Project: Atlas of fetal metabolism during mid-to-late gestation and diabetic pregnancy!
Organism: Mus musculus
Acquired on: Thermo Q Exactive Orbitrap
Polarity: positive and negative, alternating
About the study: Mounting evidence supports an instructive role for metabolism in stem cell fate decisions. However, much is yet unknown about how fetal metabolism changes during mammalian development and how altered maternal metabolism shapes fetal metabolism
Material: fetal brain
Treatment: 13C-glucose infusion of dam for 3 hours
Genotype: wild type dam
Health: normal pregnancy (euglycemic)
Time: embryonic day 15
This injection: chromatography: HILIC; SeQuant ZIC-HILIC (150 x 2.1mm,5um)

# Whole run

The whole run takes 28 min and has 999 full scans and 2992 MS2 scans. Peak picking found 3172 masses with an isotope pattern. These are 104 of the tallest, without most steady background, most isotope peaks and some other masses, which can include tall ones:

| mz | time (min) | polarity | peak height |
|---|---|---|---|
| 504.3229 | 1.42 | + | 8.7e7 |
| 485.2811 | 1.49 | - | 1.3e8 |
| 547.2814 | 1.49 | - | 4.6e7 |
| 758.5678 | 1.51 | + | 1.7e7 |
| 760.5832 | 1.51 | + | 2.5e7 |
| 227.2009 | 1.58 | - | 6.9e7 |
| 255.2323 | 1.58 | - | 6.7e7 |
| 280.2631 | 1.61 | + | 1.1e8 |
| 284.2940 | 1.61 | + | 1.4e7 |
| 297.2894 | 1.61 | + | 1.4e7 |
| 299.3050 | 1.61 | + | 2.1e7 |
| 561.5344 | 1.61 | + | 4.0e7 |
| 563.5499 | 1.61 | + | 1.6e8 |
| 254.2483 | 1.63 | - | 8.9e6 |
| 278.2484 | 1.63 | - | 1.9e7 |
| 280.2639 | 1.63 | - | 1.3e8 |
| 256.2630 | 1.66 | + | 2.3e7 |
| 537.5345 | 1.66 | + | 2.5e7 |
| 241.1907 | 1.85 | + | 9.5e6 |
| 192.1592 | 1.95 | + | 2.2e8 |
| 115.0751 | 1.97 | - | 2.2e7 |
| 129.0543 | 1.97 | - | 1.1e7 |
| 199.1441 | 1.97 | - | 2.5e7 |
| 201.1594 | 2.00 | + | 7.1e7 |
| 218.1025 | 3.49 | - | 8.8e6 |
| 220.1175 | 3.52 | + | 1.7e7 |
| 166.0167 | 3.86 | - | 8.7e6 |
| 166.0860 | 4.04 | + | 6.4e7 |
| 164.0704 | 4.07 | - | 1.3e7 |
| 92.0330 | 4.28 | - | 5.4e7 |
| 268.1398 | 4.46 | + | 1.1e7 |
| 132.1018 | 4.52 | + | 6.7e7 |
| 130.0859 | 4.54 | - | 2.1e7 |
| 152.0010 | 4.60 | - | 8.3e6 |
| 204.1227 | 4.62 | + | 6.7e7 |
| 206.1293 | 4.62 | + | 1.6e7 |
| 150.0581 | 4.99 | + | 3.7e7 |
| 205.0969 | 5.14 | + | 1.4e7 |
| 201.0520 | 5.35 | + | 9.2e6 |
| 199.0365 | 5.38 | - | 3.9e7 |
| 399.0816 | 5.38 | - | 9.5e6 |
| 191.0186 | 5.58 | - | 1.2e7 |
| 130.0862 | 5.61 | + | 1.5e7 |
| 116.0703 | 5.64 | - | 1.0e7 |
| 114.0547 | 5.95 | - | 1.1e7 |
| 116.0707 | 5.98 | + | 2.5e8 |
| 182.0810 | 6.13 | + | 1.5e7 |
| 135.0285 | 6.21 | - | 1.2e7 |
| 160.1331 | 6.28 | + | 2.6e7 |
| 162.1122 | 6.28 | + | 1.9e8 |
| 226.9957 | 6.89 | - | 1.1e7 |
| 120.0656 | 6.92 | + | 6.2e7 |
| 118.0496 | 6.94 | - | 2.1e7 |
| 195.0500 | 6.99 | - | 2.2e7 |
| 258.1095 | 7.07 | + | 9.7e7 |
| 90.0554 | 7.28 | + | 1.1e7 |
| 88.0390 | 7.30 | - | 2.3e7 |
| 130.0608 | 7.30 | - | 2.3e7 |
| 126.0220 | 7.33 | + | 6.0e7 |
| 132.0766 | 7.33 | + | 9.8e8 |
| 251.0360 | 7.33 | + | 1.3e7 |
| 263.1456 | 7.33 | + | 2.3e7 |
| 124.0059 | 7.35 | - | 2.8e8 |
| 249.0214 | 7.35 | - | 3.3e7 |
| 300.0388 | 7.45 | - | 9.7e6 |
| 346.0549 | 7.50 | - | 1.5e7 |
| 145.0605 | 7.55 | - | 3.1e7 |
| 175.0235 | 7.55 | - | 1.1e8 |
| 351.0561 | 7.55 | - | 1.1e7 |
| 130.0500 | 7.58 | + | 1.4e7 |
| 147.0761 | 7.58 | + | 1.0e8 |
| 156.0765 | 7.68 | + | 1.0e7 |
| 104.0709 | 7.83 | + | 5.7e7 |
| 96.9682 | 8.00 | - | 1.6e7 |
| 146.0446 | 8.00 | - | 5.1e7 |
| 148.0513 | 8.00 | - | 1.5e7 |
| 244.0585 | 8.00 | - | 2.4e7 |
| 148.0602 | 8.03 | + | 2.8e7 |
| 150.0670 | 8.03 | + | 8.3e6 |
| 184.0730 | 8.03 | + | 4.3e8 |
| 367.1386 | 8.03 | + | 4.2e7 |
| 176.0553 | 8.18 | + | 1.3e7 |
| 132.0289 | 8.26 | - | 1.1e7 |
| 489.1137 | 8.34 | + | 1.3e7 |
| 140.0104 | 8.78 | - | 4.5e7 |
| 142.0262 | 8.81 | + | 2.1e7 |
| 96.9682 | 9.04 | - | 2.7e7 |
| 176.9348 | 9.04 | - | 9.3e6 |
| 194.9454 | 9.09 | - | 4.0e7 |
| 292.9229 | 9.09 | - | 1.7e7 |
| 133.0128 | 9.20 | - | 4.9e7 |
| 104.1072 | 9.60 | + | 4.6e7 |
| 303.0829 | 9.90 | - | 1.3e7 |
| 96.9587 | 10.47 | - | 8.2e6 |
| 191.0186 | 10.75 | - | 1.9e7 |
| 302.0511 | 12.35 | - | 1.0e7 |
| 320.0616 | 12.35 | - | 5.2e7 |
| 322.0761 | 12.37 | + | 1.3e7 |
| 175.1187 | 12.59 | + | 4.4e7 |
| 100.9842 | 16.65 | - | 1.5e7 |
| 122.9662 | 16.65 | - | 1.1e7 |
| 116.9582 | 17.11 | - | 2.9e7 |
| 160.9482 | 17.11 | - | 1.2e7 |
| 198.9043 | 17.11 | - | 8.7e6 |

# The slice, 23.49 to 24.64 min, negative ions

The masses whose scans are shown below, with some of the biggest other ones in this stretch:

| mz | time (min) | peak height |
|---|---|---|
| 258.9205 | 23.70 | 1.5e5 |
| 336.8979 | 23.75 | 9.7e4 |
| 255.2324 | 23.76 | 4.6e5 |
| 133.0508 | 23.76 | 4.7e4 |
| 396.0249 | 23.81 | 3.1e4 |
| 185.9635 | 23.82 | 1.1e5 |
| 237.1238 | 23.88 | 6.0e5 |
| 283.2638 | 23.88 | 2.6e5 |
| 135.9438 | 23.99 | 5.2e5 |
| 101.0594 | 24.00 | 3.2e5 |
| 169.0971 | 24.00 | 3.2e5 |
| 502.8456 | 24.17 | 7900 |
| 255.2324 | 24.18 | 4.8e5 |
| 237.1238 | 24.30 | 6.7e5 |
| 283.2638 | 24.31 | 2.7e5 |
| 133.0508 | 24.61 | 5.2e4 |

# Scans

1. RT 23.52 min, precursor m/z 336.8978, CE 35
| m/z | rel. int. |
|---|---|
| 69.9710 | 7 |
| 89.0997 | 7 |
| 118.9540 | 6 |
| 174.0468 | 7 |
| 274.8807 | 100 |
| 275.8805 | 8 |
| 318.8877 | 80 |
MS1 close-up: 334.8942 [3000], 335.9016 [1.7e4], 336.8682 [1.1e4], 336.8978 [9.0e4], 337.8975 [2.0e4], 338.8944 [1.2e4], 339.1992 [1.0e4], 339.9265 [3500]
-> Reads as inorganic or metal-containing ion.

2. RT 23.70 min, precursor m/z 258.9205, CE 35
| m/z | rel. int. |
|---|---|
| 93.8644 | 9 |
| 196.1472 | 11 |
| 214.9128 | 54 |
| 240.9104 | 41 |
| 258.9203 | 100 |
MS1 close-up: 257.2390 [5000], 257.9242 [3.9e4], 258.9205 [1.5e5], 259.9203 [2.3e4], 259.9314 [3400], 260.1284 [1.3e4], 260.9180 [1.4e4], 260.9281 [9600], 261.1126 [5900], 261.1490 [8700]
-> Reads as inorganic or metal-containing ion. This scan alone may not settle the call.

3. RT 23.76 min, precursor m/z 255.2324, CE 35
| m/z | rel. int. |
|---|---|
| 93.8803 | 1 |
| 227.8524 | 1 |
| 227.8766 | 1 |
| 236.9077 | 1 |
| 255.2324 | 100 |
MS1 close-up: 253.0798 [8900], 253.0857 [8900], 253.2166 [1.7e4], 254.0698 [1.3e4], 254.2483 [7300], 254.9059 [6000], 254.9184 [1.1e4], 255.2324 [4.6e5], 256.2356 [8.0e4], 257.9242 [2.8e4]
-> Ion formula C16H31O2-; adduct and structure open.

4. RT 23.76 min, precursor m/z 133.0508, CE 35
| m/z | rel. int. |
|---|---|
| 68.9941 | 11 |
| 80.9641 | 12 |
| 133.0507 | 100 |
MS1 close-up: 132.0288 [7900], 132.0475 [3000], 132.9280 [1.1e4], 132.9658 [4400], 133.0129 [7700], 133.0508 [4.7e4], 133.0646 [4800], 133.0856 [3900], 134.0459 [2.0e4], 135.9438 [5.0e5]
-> Ion formula C5H9O4-; adduct and structure open. This scan alone may not settle the call.

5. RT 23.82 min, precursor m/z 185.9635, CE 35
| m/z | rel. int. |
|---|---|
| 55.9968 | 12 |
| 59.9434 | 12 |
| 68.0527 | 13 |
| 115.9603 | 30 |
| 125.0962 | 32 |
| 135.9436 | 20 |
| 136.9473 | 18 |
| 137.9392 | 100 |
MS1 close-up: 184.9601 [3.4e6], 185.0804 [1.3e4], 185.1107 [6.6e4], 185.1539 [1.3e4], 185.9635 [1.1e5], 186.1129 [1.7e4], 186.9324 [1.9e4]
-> Reads as inorganic or metal-containing ion.

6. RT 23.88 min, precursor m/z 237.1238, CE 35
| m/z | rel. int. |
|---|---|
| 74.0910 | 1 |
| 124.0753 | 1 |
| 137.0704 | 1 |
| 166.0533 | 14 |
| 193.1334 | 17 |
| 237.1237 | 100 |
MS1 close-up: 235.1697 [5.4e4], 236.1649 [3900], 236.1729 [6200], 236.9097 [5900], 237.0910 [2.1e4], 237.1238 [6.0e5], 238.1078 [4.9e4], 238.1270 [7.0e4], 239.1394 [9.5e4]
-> Best ion formula, uncertain: C12H17N2O3-. This scan alone may not settle the call.

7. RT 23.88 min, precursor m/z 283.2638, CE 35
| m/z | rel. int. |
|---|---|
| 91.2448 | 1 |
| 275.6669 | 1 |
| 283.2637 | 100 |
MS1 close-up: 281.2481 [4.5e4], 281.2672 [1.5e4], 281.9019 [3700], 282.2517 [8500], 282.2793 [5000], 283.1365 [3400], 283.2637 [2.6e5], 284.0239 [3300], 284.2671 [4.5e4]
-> Ion formula C18H35O2-; adduct and structure open. This scan alone may not settle the call.

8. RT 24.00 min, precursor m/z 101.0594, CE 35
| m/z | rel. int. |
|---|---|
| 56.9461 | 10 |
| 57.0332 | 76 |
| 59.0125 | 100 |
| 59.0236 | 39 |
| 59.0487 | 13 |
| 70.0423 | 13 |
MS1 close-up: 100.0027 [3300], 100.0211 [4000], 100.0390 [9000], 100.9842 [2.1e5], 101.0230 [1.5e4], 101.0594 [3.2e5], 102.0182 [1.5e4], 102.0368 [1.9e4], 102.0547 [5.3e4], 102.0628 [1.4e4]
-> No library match. No formula scored well. Mass differences fit C2H2O to 59.0487, C3H6 to 59.0125.

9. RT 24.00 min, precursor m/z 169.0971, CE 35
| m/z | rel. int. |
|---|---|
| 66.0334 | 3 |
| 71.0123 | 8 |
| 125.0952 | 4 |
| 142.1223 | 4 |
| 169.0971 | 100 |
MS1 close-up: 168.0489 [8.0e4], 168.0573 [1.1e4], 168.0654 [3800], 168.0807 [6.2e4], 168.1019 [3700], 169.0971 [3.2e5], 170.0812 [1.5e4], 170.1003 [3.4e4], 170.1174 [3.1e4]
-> Best ion formula, uncertain: C8H13N2O2-. The call may need more than this one scan.

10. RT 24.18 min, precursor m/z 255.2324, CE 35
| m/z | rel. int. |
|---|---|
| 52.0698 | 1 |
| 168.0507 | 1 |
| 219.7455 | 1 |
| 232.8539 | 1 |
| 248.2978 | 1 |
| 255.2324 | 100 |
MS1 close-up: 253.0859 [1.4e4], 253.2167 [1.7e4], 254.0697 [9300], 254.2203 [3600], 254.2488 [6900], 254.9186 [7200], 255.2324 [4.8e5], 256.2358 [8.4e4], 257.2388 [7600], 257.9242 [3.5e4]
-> Best ion formula, uncertain: C16H31O2-.

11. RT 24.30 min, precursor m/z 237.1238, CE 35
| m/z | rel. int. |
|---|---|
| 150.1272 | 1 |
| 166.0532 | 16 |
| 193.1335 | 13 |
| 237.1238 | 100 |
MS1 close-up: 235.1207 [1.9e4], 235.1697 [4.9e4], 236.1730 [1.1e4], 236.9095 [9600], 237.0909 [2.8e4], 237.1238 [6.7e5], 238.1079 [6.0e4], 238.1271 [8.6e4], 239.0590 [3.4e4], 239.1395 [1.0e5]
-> Best ion formula, uncertain: C12H17N2O3-.

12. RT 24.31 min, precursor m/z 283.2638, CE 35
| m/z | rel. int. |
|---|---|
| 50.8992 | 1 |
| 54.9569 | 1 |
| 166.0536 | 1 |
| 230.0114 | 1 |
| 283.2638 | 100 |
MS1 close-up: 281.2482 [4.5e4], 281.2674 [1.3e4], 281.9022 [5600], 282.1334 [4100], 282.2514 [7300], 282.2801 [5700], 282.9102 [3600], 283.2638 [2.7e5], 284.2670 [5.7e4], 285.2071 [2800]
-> Ion formula C18H35O2-; adduct and structure open.

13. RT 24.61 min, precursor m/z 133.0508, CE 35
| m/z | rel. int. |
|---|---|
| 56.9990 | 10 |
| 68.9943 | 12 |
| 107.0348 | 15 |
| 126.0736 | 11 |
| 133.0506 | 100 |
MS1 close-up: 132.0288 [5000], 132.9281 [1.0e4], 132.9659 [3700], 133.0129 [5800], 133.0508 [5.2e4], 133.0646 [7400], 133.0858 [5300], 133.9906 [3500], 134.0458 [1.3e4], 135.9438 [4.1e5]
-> Ion formula C5H9O4-; adduct and structure open.
Annotated peaks: 133.0506: precursor; 107.0348: C3H7O4- (loss of C2H2); 56.9990: C2HO2- (loss of C3H8O2)

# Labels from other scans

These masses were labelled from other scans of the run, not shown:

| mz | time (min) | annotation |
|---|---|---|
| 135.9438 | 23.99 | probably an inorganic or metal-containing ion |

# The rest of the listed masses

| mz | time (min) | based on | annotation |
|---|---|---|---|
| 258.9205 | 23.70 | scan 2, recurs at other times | probably an inorganic or metal-containing ion (perhaps background, or a peak's tail) |
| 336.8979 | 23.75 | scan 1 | probably an inorganic or metal-containing ion |
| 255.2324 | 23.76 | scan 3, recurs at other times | probably C16H31O2- (perhaps background, or a peak's tail) |
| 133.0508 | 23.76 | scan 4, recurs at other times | probably C5H9O4- (perhaps background, or a peak's tail) |
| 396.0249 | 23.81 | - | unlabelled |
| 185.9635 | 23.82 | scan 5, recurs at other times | probably an inorganic or metal-containing ion (perhaps background, or a peak's tail) |
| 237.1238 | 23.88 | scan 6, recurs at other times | tentatively C12H17N2O3- (perhaps background, or a peak's tail) |
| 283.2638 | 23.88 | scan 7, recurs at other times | probably C18H35O2- (perhaps background, or a peak's tail) |
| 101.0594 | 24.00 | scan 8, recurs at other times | unlabelled (perhaps background, or a peak's tail) |
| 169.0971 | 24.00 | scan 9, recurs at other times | tentatively C8H13N2O2- (perhaps background, or a peak's tail) |
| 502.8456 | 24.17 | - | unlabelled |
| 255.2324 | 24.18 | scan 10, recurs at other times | tentatively C16H31O2- (perhaps background, or a peak's tail) |
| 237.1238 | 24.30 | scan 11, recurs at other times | tentatively C12H17N2O3- (perhaps background, or a peak's tail) |
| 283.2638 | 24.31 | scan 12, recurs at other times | probably C18H35O2- (perhaps background, or a peak's tail) |
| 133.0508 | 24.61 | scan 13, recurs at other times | C5H9O4- (perhaps background, or a peak's tail) |